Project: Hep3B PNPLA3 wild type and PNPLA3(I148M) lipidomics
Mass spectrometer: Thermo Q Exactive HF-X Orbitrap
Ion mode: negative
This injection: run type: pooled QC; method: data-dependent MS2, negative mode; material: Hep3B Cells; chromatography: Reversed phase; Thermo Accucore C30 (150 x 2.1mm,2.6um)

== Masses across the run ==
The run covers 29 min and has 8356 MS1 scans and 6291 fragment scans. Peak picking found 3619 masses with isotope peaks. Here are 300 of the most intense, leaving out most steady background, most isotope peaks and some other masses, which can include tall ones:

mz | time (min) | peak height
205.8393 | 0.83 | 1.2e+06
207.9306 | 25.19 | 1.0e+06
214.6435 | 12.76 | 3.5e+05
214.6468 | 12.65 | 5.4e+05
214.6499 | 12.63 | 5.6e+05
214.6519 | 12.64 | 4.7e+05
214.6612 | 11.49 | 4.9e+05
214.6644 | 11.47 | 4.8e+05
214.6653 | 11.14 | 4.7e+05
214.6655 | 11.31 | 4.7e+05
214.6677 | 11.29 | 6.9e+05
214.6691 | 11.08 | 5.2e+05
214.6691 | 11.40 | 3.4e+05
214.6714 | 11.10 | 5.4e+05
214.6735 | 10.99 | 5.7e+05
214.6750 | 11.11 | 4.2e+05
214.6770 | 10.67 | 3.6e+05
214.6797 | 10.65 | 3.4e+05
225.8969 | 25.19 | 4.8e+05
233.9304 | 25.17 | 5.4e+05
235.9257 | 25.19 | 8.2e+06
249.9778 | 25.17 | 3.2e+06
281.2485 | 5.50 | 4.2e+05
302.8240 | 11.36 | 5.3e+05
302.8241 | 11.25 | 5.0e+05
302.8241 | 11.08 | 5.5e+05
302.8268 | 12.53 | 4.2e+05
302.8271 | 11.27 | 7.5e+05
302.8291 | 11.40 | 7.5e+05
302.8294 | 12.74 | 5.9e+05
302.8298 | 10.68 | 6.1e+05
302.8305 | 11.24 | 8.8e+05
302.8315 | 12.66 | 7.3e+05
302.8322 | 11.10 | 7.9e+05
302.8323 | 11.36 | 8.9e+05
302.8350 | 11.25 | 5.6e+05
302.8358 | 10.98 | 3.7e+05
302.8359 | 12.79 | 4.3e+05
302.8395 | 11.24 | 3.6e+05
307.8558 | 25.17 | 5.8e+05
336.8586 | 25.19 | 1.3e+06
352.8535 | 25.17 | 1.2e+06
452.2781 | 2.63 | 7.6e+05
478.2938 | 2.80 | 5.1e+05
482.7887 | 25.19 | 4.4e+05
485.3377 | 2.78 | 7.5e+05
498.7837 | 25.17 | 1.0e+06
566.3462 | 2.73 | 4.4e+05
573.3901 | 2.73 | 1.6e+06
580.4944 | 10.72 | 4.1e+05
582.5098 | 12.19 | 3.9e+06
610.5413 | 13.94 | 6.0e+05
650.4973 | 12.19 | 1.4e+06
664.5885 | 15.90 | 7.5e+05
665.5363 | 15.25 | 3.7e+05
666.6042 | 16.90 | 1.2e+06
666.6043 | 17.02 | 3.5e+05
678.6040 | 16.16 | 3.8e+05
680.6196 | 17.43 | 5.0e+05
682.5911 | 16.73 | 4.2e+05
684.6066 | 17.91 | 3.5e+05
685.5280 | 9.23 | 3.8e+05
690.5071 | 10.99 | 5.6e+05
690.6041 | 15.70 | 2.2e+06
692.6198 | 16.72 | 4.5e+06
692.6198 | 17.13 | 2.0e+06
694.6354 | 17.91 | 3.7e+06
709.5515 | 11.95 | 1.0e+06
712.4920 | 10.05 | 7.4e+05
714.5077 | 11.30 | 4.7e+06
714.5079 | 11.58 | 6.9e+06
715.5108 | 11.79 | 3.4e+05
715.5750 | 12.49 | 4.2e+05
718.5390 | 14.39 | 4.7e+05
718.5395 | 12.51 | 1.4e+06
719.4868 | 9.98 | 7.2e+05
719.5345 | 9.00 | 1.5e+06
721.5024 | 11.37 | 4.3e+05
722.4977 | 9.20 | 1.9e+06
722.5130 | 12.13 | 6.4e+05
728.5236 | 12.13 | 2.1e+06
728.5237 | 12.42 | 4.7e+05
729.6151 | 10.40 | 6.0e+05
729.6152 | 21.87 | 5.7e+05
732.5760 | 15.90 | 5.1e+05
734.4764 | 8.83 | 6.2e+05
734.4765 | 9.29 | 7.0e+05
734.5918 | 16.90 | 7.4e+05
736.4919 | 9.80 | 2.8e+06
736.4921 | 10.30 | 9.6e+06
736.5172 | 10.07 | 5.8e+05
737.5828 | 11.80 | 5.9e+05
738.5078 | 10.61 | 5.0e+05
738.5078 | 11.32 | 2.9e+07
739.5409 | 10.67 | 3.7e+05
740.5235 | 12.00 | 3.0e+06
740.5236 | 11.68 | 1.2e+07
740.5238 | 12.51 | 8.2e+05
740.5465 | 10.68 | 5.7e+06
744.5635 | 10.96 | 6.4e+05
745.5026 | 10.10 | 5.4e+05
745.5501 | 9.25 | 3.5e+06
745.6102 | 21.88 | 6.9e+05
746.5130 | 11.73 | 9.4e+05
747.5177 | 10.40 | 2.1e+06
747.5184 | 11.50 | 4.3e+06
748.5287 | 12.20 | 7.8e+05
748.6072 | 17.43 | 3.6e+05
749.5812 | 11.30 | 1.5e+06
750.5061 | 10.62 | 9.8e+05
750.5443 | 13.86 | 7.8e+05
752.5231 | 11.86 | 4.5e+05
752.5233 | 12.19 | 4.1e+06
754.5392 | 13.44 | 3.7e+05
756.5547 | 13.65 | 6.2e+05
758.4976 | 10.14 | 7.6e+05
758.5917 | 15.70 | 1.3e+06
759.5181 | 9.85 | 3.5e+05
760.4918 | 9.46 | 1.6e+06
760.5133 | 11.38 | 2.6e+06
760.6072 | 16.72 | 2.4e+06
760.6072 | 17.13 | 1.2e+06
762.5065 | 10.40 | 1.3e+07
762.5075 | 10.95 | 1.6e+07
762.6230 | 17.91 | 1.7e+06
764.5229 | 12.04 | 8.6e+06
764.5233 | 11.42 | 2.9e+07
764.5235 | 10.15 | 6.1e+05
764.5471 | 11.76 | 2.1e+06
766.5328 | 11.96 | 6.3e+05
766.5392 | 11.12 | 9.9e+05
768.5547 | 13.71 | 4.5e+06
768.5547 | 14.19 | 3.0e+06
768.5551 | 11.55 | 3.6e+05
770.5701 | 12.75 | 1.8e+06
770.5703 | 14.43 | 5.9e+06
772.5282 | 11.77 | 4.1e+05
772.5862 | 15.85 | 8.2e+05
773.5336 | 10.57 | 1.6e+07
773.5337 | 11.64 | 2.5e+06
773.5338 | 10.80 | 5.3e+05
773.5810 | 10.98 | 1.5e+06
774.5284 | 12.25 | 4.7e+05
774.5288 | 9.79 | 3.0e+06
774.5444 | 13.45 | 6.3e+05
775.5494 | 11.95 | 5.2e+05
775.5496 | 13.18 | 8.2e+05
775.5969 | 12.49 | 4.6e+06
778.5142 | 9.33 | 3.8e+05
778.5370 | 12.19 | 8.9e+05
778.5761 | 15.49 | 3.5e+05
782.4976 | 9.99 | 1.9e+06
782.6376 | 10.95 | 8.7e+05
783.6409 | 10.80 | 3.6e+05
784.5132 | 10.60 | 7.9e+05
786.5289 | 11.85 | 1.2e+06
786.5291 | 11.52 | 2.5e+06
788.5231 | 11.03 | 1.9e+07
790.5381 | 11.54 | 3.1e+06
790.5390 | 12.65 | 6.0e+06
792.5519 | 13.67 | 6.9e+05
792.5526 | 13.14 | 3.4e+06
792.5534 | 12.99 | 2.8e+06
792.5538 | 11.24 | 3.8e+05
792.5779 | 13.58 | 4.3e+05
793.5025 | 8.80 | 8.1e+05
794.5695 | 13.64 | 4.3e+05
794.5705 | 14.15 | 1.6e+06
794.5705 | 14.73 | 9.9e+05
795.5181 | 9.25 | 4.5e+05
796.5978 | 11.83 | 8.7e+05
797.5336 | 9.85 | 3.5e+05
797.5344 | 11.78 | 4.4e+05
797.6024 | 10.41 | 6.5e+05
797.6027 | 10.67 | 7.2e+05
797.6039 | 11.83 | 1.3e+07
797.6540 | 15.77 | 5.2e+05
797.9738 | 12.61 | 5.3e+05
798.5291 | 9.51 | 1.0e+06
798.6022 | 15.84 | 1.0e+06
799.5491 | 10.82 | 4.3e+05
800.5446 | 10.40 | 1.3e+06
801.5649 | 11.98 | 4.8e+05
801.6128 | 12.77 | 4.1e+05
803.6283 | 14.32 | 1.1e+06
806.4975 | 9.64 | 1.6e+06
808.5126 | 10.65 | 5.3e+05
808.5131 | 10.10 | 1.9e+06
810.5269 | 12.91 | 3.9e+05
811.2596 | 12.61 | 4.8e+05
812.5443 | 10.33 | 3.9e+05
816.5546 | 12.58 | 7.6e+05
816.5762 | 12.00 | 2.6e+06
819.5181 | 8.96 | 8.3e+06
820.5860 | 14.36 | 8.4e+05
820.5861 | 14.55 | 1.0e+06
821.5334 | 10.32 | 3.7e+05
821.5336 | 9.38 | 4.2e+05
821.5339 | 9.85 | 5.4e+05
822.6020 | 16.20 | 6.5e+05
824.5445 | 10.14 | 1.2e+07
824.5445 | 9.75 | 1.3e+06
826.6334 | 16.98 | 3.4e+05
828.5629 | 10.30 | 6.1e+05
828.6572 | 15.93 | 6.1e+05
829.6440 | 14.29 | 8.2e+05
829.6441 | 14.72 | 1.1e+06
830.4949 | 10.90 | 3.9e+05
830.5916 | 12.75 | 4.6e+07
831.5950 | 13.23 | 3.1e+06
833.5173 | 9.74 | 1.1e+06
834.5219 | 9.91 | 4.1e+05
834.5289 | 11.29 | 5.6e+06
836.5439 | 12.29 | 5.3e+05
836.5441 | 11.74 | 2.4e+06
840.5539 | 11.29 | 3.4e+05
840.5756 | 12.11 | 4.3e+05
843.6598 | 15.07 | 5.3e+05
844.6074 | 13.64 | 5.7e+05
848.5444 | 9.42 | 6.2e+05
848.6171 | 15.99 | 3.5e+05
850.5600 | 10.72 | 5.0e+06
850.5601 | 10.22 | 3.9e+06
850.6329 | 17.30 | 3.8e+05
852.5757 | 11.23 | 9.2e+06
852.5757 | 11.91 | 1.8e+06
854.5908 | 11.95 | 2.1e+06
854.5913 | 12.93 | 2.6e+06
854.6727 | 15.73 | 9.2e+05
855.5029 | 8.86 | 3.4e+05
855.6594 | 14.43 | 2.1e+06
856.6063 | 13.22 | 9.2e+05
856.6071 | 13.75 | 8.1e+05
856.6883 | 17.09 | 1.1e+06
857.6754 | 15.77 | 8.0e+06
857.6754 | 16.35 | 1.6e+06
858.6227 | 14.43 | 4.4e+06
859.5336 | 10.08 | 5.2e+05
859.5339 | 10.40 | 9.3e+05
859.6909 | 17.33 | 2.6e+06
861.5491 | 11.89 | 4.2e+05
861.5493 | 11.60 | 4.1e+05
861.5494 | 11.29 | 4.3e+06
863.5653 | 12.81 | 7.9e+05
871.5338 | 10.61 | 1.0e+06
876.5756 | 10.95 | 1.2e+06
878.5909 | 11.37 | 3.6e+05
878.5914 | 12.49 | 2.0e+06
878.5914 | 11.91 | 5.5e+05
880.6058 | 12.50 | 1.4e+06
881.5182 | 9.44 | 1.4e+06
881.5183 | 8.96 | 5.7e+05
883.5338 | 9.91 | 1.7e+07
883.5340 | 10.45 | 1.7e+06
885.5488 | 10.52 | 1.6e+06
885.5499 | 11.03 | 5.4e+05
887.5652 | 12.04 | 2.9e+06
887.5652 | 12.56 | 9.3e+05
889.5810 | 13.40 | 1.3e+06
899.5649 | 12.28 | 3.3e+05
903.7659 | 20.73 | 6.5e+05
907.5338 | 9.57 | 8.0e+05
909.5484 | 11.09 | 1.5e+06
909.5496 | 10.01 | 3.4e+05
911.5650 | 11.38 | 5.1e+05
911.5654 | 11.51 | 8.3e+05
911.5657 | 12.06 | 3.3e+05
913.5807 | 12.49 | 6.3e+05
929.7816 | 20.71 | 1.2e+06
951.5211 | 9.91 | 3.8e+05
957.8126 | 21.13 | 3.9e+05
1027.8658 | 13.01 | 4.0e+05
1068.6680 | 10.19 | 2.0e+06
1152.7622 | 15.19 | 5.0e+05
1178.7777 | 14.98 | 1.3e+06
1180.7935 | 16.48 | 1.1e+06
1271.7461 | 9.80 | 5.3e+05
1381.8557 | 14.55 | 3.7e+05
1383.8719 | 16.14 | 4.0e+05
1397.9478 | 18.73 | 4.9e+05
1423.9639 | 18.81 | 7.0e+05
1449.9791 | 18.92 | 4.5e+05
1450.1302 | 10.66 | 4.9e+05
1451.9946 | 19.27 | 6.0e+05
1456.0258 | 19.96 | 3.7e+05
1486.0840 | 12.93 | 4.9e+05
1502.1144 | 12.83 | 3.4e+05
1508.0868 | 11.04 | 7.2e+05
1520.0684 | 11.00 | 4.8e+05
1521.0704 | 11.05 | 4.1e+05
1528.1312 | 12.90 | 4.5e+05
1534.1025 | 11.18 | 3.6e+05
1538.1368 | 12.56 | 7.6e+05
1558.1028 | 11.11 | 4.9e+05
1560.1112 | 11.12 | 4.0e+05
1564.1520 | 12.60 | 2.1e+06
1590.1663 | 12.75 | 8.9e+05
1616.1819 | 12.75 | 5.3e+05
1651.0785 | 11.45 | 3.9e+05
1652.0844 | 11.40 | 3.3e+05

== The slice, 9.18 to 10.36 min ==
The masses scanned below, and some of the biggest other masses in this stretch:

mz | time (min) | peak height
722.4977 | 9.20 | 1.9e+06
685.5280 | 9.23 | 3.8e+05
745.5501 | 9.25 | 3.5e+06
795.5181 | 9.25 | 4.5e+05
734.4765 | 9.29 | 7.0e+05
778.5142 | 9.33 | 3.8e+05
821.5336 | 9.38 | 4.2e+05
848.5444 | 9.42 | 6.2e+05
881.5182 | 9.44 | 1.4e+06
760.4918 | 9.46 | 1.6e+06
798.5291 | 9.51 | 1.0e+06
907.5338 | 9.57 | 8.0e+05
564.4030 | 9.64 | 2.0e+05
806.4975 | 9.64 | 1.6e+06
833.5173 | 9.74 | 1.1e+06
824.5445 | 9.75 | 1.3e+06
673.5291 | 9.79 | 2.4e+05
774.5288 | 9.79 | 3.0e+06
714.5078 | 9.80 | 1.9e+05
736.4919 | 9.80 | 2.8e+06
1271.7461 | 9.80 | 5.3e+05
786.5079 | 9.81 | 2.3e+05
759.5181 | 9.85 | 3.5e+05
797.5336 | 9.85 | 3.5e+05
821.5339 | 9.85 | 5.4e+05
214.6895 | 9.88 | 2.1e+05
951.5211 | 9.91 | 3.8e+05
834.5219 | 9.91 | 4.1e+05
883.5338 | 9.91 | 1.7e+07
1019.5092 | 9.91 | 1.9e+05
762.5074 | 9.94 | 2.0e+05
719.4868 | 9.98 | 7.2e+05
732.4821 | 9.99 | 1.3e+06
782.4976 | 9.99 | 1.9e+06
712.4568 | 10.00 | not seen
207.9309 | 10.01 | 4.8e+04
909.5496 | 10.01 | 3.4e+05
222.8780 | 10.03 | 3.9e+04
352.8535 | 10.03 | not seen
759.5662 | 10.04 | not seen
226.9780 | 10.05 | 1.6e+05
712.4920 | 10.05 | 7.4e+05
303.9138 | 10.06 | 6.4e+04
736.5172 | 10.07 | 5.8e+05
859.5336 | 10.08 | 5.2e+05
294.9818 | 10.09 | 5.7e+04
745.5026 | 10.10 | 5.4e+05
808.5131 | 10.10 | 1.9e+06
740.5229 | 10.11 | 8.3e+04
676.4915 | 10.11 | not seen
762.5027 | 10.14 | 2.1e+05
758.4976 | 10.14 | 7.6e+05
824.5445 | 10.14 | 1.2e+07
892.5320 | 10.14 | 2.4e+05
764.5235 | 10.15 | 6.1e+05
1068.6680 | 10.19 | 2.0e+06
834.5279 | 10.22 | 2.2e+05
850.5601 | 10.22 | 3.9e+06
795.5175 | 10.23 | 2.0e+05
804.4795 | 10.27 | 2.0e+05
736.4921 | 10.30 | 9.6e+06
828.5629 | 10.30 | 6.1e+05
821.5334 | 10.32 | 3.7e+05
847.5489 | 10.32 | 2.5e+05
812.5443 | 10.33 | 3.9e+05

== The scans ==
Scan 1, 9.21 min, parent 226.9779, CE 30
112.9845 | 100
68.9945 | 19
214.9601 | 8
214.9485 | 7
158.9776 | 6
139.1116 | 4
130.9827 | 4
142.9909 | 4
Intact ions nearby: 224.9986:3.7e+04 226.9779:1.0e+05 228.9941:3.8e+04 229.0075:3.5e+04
Reads as inorganic or metal-containing ion. A better scan would help confirm this. Confidence 0.78.

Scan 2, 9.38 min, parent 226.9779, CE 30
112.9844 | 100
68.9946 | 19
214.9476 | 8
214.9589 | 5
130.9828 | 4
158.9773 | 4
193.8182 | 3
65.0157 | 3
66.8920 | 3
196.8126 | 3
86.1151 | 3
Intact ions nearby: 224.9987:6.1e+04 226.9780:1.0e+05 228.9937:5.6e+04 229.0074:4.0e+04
Reads as inorganic or metal-containing ion. Confidence 0.80.

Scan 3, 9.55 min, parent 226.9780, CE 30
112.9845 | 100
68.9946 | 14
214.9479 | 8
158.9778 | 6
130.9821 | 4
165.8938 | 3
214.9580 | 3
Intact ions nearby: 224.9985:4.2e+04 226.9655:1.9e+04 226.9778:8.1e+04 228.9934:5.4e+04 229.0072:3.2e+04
Reads as inorganic or metal-containing ion. A better scan would help confirm this. Confidence 0.78.

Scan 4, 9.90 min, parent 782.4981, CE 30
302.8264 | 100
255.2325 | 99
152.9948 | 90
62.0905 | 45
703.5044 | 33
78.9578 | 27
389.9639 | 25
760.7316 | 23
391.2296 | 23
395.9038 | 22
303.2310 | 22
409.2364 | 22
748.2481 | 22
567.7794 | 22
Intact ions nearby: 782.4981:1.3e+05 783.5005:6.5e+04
Tentative composition C42H73NO10P-.

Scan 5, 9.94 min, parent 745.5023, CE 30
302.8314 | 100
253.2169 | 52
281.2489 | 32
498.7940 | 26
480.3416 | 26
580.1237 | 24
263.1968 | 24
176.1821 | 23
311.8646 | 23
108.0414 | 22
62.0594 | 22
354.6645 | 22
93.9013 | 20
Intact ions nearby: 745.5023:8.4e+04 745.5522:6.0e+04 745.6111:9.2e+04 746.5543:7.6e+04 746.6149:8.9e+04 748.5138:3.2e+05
Tentative composition C40H74O10P-. Some main peaks are unassigned, so the spectrum may be mixed. The spectrum may be mixed.

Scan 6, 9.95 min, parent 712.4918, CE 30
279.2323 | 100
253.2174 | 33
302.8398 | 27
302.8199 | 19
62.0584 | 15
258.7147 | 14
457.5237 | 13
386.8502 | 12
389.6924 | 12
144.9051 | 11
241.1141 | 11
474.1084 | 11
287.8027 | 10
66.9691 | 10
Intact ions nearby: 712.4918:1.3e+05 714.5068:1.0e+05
Likely formula C39H72NO8P ([M-H]-, ion C39H71NO8P-).

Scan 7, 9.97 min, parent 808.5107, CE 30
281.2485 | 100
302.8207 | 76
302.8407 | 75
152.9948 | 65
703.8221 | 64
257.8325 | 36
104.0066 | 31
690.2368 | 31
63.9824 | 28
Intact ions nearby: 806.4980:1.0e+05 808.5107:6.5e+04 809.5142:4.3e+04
Tentative composition C44H75NO10P-. A better scan would help confirm this. Some main peaks are unassigned, so the spectrum may be mixed.

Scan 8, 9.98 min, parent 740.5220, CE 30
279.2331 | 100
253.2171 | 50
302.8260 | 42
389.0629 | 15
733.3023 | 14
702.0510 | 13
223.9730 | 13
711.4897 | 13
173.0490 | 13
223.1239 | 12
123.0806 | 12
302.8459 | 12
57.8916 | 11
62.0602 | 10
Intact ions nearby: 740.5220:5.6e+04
Tentative composition C41H75NO8P-. This ion alone may not settle the call. Confidence 0.64.
Fragment ions: 279.2331 = C18H31O2-; 253.2171 = C16H29O2-; 223.9730 = C5H5O8P-•; 173.0490 = C10H7NO2-•; 123.0806 = C8H11O-; 62.0602 = C2H8NO-

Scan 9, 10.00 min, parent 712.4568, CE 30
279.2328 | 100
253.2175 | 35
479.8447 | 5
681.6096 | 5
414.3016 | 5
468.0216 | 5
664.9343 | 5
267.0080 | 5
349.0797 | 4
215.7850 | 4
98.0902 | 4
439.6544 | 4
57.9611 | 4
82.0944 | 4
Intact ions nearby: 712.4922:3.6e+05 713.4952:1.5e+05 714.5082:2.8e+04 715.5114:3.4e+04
Tentative formulas, best first: C38H67NO9P-, score 0.44. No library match.

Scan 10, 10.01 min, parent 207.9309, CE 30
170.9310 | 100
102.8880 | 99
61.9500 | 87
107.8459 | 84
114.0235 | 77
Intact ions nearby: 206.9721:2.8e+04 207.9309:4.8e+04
Reads as inorganic or metal-containing ion. Confidence 0.65.

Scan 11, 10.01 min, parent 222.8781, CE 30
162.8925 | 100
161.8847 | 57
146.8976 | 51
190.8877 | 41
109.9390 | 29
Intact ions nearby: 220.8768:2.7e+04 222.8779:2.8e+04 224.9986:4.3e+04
Reads as inorganic or metal-containing ion. Confidence 0.80.

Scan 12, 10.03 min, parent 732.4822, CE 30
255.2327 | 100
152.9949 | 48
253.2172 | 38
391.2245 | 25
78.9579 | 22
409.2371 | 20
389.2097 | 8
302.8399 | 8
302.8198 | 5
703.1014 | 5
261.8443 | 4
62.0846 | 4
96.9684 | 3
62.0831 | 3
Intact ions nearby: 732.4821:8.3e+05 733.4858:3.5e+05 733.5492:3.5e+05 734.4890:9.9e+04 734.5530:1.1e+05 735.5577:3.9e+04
Tentatively the lipid PS 32:1 (C38H72NO10P, [M-H]-). Confidence 0.57.
Fragment ions: 391.2245 = C19H36O6P-; 389.2097 = C19H34O6P-; 255.2327 = C16H31O2-; 253.2172 = C16H29O2-; 152.9949 = C3H6O5P-

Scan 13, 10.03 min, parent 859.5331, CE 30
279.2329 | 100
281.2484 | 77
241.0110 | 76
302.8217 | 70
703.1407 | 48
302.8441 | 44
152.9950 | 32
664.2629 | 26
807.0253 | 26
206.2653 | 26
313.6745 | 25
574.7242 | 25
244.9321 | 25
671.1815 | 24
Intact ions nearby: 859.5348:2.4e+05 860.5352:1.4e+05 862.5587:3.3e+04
phosphatidylinositol; PI 18:1_18:2; C45H81O13P; [M-H]-.
Fragment ions: 281.2484 = C18H33O2-; 279.2329 = C18H31O2-; 241.0110 = C6H10O8P-; 152.9950 = C3H6O5P-

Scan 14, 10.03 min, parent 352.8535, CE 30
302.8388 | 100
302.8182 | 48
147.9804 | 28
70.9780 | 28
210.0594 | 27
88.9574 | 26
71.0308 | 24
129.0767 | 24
Reads as inorganic or metal-containing ion. Confidence 0.65.

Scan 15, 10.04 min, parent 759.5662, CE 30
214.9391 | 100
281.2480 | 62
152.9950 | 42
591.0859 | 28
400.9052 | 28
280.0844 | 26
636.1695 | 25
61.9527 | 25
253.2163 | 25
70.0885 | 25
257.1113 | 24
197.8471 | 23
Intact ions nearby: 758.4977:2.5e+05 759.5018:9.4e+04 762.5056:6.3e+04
Tentatively the lipid SM 34:2;O2 (C39H77N2O6P, [M+CH3COO]-). Confidence 0.51.
Fragment ions: 281.2480 = C18H33O2-; 253.2163 = C16H29O2-; 152.9950 = C3H6O5P-

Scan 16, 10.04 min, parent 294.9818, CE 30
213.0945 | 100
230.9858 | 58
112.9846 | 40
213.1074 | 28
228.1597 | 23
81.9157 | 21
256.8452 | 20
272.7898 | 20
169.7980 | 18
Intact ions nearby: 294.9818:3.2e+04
Reads as inorganic or metal-containing ion. Confidence 0.65.

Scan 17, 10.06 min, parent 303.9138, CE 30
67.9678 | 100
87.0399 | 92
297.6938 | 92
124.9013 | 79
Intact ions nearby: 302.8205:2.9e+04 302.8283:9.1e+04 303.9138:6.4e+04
Reads as inorganic or metal-containing ion. Confidence 0.65.

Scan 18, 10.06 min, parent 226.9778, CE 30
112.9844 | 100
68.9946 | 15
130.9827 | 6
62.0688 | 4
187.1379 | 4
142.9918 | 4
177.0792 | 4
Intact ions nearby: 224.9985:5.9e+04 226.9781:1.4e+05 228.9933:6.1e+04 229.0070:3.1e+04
Tentative composition C4HF6O4-. A better scan would help confirm this.

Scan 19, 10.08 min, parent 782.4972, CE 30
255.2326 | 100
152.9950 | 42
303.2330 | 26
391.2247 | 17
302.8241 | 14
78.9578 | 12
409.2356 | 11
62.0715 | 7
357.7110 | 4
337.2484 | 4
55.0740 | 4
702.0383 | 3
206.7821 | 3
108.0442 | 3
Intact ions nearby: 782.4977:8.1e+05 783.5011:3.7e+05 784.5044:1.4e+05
Likely formula C42H74NO10P ([M-H]-, ion C42H73NO10P-). Confidence 0.96. Class: Glycerophospholipids.
Fragment ions: 409.2356 = C19H38O7P-; 391.2247 = C19H36O6P-; 303.2330 = C20H31O2-; 255.2326 = C16H31O2-; 152.9950 = C3H6O5P-

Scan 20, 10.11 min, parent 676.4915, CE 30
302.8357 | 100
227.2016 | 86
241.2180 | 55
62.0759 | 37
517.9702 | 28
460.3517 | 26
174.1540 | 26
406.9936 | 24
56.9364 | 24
The ion is C36H71NO8P-. Some main peaks are unassigned, so the spectrum may be mixed.

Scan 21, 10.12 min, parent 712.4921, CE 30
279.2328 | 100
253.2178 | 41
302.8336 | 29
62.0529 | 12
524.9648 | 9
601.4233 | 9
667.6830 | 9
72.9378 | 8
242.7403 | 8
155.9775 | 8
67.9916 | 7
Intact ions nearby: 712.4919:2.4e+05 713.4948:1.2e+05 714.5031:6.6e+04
Likely formula C39H72NO8P ([M-H]-, ion C39H71NO8P-). Confidence 0.94. Class: Glycerophospholipids.
Fragment ions: 601.4233 = C33H62O7P- loss of C6H9NO; 279.2328 = C18H31O2-; 253.2178 = C16H29O2-

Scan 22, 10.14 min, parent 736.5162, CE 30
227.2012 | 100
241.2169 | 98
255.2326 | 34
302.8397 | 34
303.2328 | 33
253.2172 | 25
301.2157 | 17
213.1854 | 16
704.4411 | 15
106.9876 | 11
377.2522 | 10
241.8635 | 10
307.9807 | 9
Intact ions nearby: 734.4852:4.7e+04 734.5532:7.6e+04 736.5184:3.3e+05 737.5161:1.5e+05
Likely formula C37H74NO8P ([M+HCOO]-, ion C38H75NO10P-). Confidence 0.85. Class: Glycerophospholipids.
Fragment ions: 303.2328 = C20H31O2-; 255.2326 = C16H31O2-; 253.2172 = C16H29O2-; 241.2169 = C15H29O2-; 227.2012 = C14H27O2-; 213.1854 = C13H25O2-

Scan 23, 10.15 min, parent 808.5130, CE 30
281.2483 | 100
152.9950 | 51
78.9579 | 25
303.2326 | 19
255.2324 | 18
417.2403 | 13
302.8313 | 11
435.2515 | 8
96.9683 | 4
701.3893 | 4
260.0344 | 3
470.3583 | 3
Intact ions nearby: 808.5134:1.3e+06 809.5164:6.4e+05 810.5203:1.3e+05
Likely formula C44H76NO10P ([M-H]-, ion C44H75NO10P-). Confidence 0.95. Class: Glycerophospholipids.
Fragment ions: 435.2515 = C21H40O7P-; 417.2403 = C21H38O6P-; 303.2326 = C20H31O2-; 281.2483 = C18H33O2-; 255.2324 = C16H31O2-; 152.9950 = C3H6O5P-

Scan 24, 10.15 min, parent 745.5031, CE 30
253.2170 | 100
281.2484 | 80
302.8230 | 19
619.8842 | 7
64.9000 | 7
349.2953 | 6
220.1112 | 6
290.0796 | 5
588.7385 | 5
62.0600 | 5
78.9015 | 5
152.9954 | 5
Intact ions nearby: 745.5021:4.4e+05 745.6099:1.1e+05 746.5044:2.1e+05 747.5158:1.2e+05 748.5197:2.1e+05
PG 16:1_18:1, C40H75O10P, [M-H]-; phosphatidylglycerol (or its isomer BMP) by its class-specific fragments.
Fragment ions: 349.2953 = C19H41O5-; 281.2484 = C18H33O2-; 253.2170 = C16H29O2-; 152.9954 = C3H6O5P-

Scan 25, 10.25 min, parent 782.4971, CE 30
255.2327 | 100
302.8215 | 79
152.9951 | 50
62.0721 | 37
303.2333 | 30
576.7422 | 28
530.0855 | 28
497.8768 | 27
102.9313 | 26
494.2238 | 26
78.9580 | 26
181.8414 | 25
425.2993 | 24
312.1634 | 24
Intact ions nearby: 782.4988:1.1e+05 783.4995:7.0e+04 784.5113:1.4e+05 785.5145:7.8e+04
The ion is C42H73NO10P-. A better scan would help confirm this.

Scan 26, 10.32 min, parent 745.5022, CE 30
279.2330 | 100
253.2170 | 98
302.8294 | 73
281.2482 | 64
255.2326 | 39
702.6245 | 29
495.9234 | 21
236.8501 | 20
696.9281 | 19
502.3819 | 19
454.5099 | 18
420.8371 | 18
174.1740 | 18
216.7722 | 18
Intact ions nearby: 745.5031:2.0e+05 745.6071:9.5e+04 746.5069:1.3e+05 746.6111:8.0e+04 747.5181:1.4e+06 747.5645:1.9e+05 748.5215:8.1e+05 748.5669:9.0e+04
Likely formula C40H75O10P ([M-H]-, ion C40H74O10P-).

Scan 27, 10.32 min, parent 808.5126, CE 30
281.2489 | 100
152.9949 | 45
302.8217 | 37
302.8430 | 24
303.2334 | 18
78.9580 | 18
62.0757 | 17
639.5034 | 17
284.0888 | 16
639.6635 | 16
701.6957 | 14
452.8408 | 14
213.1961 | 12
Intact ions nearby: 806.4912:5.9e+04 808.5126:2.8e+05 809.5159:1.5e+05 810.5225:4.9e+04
Tentative composition C44H75NO10P-. Confidence 0.76. Class: Glycerophospholipids.
Fragment ions: 303.2334 = C20H31O2-; 284.0888 = C13H16O7-•; 281.2489 = C18H33O2-; 152.9949 = C3H6O5P-; 78.9580 = O3P-

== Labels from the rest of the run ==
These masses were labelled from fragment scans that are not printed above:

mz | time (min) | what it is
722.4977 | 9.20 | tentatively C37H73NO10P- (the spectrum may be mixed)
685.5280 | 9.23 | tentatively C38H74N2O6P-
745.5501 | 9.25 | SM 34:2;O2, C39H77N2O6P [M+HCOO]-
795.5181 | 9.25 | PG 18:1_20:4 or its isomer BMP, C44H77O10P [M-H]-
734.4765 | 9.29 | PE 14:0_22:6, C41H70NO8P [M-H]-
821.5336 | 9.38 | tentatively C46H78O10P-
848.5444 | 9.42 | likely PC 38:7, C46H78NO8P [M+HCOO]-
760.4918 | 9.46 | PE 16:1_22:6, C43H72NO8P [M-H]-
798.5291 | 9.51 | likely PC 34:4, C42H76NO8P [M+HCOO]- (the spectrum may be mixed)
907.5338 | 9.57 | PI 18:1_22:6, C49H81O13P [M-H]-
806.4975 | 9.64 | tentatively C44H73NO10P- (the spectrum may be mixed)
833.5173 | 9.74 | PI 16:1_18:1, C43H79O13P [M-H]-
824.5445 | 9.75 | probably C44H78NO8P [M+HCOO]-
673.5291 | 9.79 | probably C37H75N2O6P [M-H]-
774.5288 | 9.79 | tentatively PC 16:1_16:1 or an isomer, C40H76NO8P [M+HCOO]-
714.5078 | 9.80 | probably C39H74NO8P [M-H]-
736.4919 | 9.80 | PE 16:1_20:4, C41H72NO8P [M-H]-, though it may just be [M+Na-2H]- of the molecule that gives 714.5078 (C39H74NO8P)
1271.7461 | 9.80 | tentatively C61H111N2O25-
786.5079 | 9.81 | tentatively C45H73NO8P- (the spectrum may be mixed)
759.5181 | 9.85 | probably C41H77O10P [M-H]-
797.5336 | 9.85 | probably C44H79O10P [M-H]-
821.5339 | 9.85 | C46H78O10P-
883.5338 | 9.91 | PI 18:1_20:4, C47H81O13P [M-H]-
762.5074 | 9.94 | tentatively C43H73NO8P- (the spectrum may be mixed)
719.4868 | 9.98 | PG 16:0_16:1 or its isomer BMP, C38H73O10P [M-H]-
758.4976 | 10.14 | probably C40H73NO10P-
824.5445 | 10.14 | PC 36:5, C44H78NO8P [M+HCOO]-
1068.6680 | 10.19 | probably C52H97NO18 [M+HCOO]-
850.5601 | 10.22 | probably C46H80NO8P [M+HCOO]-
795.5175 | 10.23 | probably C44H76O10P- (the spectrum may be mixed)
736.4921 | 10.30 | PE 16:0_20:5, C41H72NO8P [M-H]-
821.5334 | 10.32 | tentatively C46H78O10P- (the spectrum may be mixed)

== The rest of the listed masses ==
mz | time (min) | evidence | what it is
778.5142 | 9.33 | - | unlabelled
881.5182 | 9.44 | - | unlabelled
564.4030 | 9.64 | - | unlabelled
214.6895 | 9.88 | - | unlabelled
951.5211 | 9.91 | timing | probably [M-H+HCOONa]- of the molecule that gives 883.5338 (PI 18:1_20:4)
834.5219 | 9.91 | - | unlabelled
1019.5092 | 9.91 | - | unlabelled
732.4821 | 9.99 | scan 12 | tentatively PS 32:1, C38H72NO10P [M-H]-
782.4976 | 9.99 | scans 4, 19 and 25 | probably C42H74NO10P [M-H]-
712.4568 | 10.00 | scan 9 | unlabelled
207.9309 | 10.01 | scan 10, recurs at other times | probably an inorganic or metal-containing ion (perhaps background, or a peak's tail)
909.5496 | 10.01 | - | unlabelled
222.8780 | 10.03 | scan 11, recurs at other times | probably an inorganic or metal-containing ion (perhaps background, or a peak's tail)
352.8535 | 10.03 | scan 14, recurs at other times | probably an inorganic or metal-containing ion (not in the survey scan, so doubtful) (perhaps background, or a peak's tail)
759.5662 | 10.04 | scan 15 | tentatively SM 34:2;O2, C39H77N2O6P [M+CH3COO]- (not in the survey scan, so doubtful)
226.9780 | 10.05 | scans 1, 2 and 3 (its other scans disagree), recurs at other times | probably an inorganic or metal-containing ion (perhaps background, or a peak's tail)
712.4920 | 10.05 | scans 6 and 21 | probably C39H72NO8P [M-H]-
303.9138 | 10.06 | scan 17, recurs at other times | probably an inorganic or metal-containing ion (perhaps background, or a peak's tail)
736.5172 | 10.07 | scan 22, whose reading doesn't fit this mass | unlabelled
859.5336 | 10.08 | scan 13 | PI 18:1_18:2, C45H81O13P [M-H]-
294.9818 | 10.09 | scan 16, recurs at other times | probably an inorganic or metal-containing ion (perhaps background, or a peak's tail)
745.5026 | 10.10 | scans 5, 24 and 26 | PG 16:1_18:1 or its isomer BMP, C40H75O10P [M-H]-
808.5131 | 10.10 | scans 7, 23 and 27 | probably C44H76NO10P [M-H]-
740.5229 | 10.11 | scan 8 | tentatively C41H75NO8P-
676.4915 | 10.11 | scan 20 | probably C36H71NO8P- (the spectrum may be mixed) (not in the survey scan, so doubtful)
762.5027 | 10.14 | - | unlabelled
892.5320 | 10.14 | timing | probably [M+HCOO+HCOONa]- of the molecule that gives 824.5445 (PC 36:5)
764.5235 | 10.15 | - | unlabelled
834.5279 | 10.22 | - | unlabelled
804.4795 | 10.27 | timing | probably [M-H+HCOONa]- of the molecule that gives 736.4921 (PE 16:0_20:5)
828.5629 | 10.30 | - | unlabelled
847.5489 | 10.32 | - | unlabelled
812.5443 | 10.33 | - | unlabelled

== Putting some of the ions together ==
- At 9.91 min, 2 masses probably come from one molecule, PI 18:1_20:4 (C47H81O13P): 883.5338 [M-H]- and 951.5211 [M-H+HCOONa]-.
- At 10.14 min, 2 masses probably come from one molecule, PC 36:5 (C44H78NO8P): 824.5445 [M+HCOO]- and 892.5320 [M+HCOO+HCOONa]-.
- At 10.30 min, 2 masses probably come from one molecule, PE 16:0_20:5 (C41H72NO8P): 736.4921 [M-H]- and 804.4795 [M-H+HCOONa]-.